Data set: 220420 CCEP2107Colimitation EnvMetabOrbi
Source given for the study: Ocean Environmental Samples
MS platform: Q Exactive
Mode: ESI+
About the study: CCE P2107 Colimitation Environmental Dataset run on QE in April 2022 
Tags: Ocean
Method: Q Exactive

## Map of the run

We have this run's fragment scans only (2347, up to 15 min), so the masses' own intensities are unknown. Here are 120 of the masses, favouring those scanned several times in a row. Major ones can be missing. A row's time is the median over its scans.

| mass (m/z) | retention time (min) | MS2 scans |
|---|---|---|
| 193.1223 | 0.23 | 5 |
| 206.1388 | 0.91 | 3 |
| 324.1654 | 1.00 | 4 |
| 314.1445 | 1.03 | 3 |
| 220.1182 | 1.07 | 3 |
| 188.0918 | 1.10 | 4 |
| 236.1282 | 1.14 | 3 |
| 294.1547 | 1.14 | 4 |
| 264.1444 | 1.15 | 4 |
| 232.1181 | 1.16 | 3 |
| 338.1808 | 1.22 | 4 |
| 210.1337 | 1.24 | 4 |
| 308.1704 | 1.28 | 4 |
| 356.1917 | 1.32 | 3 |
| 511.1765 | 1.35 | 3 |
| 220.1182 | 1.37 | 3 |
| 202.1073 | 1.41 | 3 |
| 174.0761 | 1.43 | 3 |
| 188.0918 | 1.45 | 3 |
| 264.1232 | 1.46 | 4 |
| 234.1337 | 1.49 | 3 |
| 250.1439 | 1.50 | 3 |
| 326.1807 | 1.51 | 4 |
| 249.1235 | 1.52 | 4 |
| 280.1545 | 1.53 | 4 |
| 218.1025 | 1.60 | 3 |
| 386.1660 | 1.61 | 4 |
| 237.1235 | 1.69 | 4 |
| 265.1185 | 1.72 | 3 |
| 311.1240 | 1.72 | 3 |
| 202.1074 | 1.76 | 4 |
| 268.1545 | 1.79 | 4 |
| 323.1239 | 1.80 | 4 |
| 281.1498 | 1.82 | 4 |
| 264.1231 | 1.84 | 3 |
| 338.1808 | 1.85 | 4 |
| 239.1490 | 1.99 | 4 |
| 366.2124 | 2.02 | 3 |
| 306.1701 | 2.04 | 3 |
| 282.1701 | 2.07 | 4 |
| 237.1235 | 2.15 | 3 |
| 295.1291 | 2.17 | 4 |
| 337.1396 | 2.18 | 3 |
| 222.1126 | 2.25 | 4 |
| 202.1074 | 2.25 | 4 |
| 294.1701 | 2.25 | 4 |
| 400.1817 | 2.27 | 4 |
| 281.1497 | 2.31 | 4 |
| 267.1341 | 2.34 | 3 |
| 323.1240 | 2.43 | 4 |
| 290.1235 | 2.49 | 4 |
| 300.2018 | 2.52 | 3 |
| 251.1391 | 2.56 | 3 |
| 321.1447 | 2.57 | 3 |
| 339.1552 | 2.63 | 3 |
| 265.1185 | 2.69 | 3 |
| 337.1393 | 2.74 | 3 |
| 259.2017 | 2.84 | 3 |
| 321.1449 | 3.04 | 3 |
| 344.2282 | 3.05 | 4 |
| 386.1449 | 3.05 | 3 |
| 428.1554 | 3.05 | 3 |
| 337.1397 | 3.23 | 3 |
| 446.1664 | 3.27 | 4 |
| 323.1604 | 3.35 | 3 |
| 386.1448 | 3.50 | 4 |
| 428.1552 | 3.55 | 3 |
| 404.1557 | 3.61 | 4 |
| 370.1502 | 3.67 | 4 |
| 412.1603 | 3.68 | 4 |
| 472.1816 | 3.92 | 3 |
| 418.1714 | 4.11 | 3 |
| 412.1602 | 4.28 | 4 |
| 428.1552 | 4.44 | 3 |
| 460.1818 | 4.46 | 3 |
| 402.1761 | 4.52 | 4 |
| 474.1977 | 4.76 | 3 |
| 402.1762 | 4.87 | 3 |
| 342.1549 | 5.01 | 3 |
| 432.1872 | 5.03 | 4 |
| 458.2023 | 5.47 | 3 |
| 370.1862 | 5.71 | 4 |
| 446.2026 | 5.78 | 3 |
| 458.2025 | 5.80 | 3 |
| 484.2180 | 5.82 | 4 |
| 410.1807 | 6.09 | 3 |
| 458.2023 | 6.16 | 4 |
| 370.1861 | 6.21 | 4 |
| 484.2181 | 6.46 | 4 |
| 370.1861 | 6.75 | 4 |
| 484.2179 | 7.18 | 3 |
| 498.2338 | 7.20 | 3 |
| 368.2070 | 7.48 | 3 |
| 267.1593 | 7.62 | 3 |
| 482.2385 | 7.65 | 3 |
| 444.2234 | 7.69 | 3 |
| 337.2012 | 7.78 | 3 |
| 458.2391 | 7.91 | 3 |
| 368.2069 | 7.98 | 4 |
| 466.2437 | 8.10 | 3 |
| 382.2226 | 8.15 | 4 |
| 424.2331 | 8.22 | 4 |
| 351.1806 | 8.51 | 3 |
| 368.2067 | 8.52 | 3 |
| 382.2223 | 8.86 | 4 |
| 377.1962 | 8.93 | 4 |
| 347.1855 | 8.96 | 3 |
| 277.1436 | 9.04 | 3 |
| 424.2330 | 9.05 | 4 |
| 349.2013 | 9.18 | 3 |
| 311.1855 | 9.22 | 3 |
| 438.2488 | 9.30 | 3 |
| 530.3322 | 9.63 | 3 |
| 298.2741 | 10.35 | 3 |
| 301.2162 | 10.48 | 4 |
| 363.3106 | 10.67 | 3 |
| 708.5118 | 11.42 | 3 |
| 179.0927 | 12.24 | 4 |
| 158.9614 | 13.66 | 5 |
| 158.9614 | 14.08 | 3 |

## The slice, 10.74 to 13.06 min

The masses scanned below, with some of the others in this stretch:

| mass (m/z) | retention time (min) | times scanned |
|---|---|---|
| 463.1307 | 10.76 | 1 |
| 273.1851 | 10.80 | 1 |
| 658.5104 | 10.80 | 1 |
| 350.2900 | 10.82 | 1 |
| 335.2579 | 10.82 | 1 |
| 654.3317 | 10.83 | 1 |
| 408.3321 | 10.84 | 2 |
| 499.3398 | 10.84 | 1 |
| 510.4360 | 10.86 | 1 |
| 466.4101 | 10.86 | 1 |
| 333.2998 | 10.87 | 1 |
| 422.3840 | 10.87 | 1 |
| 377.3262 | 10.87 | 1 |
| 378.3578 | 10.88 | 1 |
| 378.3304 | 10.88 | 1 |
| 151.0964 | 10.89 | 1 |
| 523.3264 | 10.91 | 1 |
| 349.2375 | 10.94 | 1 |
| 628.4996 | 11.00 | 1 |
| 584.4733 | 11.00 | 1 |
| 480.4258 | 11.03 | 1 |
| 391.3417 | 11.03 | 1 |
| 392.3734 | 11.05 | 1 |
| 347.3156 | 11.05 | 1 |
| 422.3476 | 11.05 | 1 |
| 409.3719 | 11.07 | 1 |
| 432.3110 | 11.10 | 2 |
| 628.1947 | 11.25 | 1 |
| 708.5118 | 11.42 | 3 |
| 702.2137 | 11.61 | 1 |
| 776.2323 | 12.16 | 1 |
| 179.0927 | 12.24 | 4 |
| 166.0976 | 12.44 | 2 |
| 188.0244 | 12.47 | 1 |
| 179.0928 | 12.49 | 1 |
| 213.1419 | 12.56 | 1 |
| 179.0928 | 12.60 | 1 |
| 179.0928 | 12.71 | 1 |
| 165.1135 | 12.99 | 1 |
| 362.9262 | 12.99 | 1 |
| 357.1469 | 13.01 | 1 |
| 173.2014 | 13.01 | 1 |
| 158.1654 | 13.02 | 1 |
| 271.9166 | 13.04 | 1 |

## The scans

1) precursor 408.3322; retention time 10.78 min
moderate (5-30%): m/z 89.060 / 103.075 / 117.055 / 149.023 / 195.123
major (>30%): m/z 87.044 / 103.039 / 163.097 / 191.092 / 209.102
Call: [M+NH4]+ of C21H42O6; a weak lead is methyl 2-[2-[2-(2-dodecoxyethoxy)ethoxy]ethoxy]acetate, CCCCCCCCCCCCOCCOCCOCCOCC(=O)OC or something close to it. This scan alone may not settle the call.
Peak assignments: 87.044 C4H7O2+; 103.039 C4H7O3+; 103.075 C5H11O2+; 117.055 C5H9O3+; 163.097 C7H15O4+; 191.092 C8H15O5+; 195.123 C8H19O5+; 209.102 C8H17O6+
Ranked candidates for C21H42O6 [M+NH4]+: methyl 2-[2-[2-(2-dodecoxyethoxy)ethoxy]ethoxy]acetate, CCCCCCCCCCCCOCCOCCOCCOCC(=O)OC, p=28%; none of these, p=72%

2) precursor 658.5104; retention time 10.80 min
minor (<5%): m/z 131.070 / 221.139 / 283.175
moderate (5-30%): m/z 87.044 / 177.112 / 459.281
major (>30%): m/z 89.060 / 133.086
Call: C33H72NO11+; most likely C33H68O11 as [M+NH4]+. No structure assigned. Likely class: Organooxygen compounds.
Peak assignments: 87.044 C4H7O2+; 89.060 C4H9O2+; 133.086 C6H13O3+; 177.112 C8H17O4+; 459.281 C20H43O11+
Ranked candidates for C33H68O11 [M+NH4]+: C13-Alcohol-10-ethoxylate, CCCCCCCCCCCCCOCCOCCOCCOCCOCCOCCOCCOCCOCCOCCO, p=23%; CCCCCCCCCCCC(C)OCCOCCOCCOCCOCCOCCOCCOCCOCCOCCO, p=20%; CC(C)CCCCCCCCCCOCCOCCOCCOCCOCCOCCOCCOCCOCCOCCO, p=5%; none of these, p=52%

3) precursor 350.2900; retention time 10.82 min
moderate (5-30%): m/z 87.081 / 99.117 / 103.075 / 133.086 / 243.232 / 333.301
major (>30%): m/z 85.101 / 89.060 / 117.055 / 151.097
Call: C18H40NO5+; most likely C18H36O5 as [M+NH4]+. No structure assigned.
Peak assignments: 85.101 C6H13+; 87.081 C5H11O+; 99.117 C7H15+; 103.075 C5H11O2+; 117.055 C5H9O3+; 151.097 C6H15O4+; 243.232 C15H31O2+

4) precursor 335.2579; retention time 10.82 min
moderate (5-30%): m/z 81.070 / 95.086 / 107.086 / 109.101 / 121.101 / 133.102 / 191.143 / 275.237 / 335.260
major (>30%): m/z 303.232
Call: Level 3: related to the [M+H]+ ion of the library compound, C=C1CCC2C(C)(C)CCCC2(C)C1CCC(=CC(=O)OC)COC(C)=O, with -C2H2O (-42.0106 Da). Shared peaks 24, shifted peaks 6. Likely C21H34O3, observed as [M+H]+. The link is tentative.
Peak assignments: 81.070 C6H9+; 95.086 C7H11+; 107.086 C8H11+; 109.101 C8H13+; 121.101 C9H13+; 133.102 C10H13+; 275.237 C19H31O+ loss of C2H4O2; 303.232 C20H31O2+ loss of CH4O; 335.260 precursor

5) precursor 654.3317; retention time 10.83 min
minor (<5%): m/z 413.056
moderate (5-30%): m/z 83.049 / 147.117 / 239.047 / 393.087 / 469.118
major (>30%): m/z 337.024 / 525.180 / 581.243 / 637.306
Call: [M+NH4]+ of C33H50O8P2; best candidate, uncertain: CC(C)(C)c1ccc(OP2(=O)OCC3(CO2)COP(=O)(Oc2ccc(C(C)(C)C)cc2C(C)(C)C)OC3)c(C(C)(C)C)c1. Likely class: Organic phosphoric acids and derivatives.
Peak assignments: 83.049 C5H7O+; 147.117 C11H15+; 239.047 C11H12O4P+; 337.024 C11H15O8P2+; 393.087 C15H23O8P2+; 469.118 C21H27O8P2+; 525.180 C25H35O8P2+; 581.243 C29H43O8P2+ loss of C4H11N; 637.306 C33H51O8P2+ loss of NH3
Ranked candidates for C33H50O8P2 [M+NH4]+: CC(C)(C)c1ccc(OP2(=O)OCC3(CO2)COP(=O)(Oc2ccc(C(C)(C)C)cc2C(C)(C)C)OC3)c(C(C)(C)C)c1, p=66%; none of these, p=34%

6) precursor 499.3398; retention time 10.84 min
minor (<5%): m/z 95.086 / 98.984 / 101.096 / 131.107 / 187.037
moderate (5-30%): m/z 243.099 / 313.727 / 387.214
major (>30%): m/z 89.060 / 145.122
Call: C24H52O8P+; most likely C24H51O8P as [M+H]+. No structure assigned. Likely class: Organic phosphoric acids and derivatives.
Peak assignments: 89.060 C4H9O2+; 98.984 H4O4P+; 145.122 C8H17O2+; 243.099 C8H20O6P+; 387.214 C16H36O8P+

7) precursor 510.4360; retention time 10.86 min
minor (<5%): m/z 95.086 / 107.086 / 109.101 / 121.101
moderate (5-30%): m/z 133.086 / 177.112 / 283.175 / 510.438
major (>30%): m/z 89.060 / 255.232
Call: C27H60NO7+; most likely C27H56O7 as [M+NH4]+. No structure assigned. This scan alone may not settle the call.
Peak assignments: 255.232 C16H31O2+; 283.175 C12H27O7+; 510.438 precursor
Ranked candidates for C27H56O7 [M+NH4]+: CCCCCCCCCCCCCCCOCCOCCOCCOCCOCCOCCO, p=37%; none of these, p=63%

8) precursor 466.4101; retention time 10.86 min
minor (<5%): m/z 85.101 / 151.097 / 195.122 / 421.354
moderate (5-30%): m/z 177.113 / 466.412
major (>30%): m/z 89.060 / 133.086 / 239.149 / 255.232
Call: C25H56NO6+; most likely C25H52O6 as [M+NH4]+. No structure assigned. Likely class: Organooxygen compounds.
Peak assignments: 151.097 C6H15O4+; 195.122 C8H19O5+; 239.149 C10H23O6+; 255.232 C16H31O2+; 421.354 C23H49O6+ loss of C2H7N; 466.412 precursor
Ranked candidates for C25H52O6 [M+NH4]+: CCCCCCCCCCCCCCCOCCOCCOCCOCCOCCO, p=44%; none of these, p=56%

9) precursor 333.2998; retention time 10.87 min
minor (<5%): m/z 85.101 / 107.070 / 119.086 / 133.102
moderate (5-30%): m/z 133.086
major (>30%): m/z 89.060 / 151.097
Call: [M+H]+ of C19H40O4; a weak lead is 2-[2-(2-tridecoxyethoxy)ethoxy]ethanol, CCCCCCCCCCCCCOCCOCCOCCO or something close to it.
Peak assignments: 107.070 C4H11O3+; 151.097 C6H15O4+

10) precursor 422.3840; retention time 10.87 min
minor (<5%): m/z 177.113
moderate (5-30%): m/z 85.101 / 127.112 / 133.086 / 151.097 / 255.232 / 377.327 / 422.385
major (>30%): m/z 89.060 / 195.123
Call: [M+NH4]+ of C23H48O5; a weak lead is 2-[2-[2-(2-pentadecoxyethoxy)ethoxy]ethoxy]ethanol, CCCCCCCCCCCCCCCOCCOCCOCCOCCO or something close to it.
Peak assignments: 85.101 C6H13+; 127.112 C8H15O+; 151.097 C6H15O4+; 195.123 C8H19O5+; 377.327 C21H45O5+ loss of C2H7N; 422.385 precursor

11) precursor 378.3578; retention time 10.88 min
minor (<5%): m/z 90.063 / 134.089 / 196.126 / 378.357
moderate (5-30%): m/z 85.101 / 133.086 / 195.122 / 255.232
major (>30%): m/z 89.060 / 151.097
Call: [M+NH4]+ of C21H44O4; a weak lead is 2-[2-(2-pentadecoxyethoxy)ethoxy]ethanol, CCCCCCCCCCCCCCCOCCOCCOCCO or something close to it. Likely class: Organooxygen compounds.
Peak assignments: 85.101 C6H13+; 151.097 C6H15O4+; 378.357 precursor

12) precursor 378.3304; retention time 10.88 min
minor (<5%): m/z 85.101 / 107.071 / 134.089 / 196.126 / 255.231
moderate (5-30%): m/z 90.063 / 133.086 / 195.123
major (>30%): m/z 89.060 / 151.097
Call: Best ion formula, uncertain: C21H45O5+. What was isolated is the M+1 isotope of that ion.

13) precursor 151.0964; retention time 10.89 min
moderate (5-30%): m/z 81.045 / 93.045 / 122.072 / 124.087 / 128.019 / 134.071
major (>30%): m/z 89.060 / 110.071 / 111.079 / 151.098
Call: The ion is C7H11N4+.
Peak assignments: 81.045 C4H5N2+ loss of C3H6N2; 93.045 C5H5N2+ loss of C2H6N2; 110.071 C5H8N3+ loss of C2H3N; 122.072 C6H8N3+ loss of CH3N; 124.087 C6H10N3+ loss of HCN; 134.071 C7H8N3+ loss of NH3; 151.098 precursor

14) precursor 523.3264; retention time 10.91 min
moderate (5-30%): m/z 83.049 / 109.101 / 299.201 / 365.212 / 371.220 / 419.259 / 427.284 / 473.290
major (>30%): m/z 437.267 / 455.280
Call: C29H47O8+; most likely C29H46O8 as [M+H]+. No structure assigned.
Peak assignments: 83.049 C5H7O+; 109.101 C8H13+; 299.201 C20H27O2+; 419.259 C28H35O3+; 427.284 C27H39O4+; 455.280 C28H39O5+; 473.290 C28H41O6+

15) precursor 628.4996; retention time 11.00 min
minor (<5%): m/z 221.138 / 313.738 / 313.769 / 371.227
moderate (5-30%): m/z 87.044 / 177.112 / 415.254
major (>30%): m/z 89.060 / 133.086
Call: [M+NH4]+ of C32H66O10; a weak lead is CCCCCCCCCCCCCCOCCOCCOCCOCCOCCOCCOCCOCCOCCO or something close to it. Likely class: Organooxygen compounds.
Peak assignments: 87.044 C4H7O2+; 89.060 C4H9O2+; 133.086 C6H13O3+; 177.112 C8H17O4+; 415.254 C18H39O10+

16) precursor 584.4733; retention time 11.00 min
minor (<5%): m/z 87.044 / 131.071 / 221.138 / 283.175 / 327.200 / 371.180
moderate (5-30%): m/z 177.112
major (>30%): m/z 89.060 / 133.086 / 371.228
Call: [M+NH4]+ of C30H62O9; a weak lead is CCCCCCCCCCCCCCOCCOCCOCCOCCOCCOCCOCCOCCO or something close to it.
Peak assignments: 89.060 C4H9O2+; 133.086 C6H13O3+; 177.112 C8H17O4+; 371.228 C16H35O9+

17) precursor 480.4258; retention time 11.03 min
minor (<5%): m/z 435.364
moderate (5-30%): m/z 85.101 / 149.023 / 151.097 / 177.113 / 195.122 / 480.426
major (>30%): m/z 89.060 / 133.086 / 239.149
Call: [M+NH4]+ of C26H54O6; a weak lead is 2-[2-[2-[2-(2-hexadecoxyethoxy)ethoxy]ethoxy]ethoxy]ethanol, CCCCCCCCCCCCCCCCOCCOCCOCCOCCOCCO or something close to it.
Peak assignments: 85.101 C6H13+; 151.097 C6H15O4+; 195.122 C8H19O5+; 239.149 C10H23O6+; 480.426 precursor

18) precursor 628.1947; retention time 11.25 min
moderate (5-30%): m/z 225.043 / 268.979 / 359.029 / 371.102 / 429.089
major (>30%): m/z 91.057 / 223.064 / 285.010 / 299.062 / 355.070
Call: Reads as siloxane background ion.

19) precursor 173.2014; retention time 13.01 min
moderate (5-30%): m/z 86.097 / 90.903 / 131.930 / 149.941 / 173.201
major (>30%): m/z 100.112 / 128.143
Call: C10H25N2+; most likely C10H24N2 as [M+H]+. No structure assigned. Likely class: Organonitrogen compounds.
Peak assignments: 86.097 C5H12N+ loss of C5H13N; 100.112 C6H14N+ loss of C4H11N; 128.143 C8H18N+ loss of C2H7N; 173.201 precursor

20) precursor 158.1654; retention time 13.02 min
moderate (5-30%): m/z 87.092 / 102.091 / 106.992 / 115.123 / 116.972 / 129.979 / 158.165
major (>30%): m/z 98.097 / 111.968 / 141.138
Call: C8H20N3+; most likely C8H19N3 as [M+H]+. No structure assigned.
Peak assignments: 87.092 C4H11N2+ loss of C4H9N; 98.097 C6H12N+ loss of C2H8N2; 115.123 C6H15N2+ loss of C2H5N; 141.138 C8H17N2+ loss of NH3; 158.165 precursor

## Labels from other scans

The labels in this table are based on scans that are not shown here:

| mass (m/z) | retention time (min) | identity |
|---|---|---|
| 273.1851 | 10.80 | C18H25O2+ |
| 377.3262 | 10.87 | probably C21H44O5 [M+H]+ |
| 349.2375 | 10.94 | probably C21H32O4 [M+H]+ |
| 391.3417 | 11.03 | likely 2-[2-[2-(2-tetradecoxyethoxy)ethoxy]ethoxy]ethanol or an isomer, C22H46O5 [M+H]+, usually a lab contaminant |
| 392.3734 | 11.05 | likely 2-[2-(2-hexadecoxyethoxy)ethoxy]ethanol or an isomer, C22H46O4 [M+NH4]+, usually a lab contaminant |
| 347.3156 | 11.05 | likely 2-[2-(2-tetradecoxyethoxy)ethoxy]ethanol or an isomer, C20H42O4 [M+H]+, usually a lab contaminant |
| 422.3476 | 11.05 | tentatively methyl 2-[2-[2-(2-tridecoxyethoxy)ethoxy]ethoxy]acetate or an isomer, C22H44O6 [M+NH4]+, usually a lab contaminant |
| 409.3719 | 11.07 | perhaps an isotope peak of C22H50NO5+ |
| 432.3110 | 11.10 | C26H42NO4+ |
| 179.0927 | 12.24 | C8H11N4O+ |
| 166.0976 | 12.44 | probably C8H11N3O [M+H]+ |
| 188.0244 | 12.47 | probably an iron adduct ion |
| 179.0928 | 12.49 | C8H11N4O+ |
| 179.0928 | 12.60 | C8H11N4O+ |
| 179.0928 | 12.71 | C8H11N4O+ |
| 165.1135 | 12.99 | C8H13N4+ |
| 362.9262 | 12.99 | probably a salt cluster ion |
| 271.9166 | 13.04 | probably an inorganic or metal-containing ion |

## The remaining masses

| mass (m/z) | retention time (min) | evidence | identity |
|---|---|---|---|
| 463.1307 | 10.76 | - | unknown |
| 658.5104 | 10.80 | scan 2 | probably C33H68O11 [M+NH4]+ |
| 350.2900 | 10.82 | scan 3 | probably C18H36O5 [M+NH4]+ |
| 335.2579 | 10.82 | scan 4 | probably C21H34O3 [M+H]+ |
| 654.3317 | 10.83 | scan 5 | tentatively CC(C)(C)c1ccc(OP2(=O)OCC3(CO2)COP(=O)(Oc2ccc(C(C)(C)C)cc2C(C)(C)C)OC3)c(C(C)(C)C)c1, C33H50O8P2 [M+NH4]+, usually a lab contaminant |
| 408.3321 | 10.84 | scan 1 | tentatively methyl 2-[2-[2-(2-dodecoxyethoxy)ethoxy]ethoxy]acetate or an isomer, C21H42O6 [M+NH4]+, usually a lab contaminant |
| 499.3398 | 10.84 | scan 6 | probably C24H51O8P [M+H]+ |
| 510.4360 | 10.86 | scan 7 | probably C27H56O7 [M+NH4]+ |
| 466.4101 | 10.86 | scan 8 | probably C25H52O6 [M+NH4]+ |
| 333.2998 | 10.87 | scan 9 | tentatively 2-[2-(2-tridecoxyethoxy)ethoxy]ethanol or an isomer, C19H40O4 [M+H]+, usually a lab contaminant |
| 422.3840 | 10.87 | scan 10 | tentatively 2-[2-[2-(2-pentadecoxyethoxy)ethoxy]ethoxy]ethanol or an isomer, C23H48O5 [M+NH4]+, usually a lab contaminant |
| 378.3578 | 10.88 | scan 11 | tentatively 2-[2-(2-pentadecoxyethoxy)ethoxy]ethanol or an isomer, C21H44O4 [M+NH4]+, usually a lab contaminant |
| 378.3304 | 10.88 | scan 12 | perhaps an isotope peak of C21H45O5+ |
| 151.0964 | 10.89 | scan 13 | C7H11N4+ |
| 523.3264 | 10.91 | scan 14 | probably C29H46O8 [M+H]+ |
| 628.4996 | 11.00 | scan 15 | tentatively CCCCCCCCCCCCCCOCCOCCOCCOCCOCCOCCOCCOCCOCCO or an isomer, C32H66O10 [M+NH4]+, usually a lab contaminant |
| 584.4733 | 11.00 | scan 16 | tentatively CCCCCCCCCCCCCCOCCOCCOCCOCCOCCOCCOCCOCCO or an isomer, C30H62O9 [M+NH4]+, usually a lab contaminant |
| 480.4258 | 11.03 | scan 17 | tentatively 2-[2-[2-[2-(2-hexadecoxyethoxy)ethoxy]ethoxy]ethoxy]ethanol or an isomer, C26H54O6 [M+NH4]+, usually a lab contaminant |
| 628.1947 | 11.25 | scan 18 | probably a siloxane background ion |
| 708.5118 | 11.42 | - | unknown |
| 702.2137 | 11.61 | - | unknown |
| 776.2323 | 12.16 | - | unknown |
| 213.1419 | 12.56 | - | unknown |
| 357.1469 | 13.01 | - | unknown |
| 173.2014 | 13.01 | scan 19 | probably C10H24N2 [M+H]+ |
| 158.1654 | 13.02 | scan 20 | probably C8H19N3 [M+H]+ |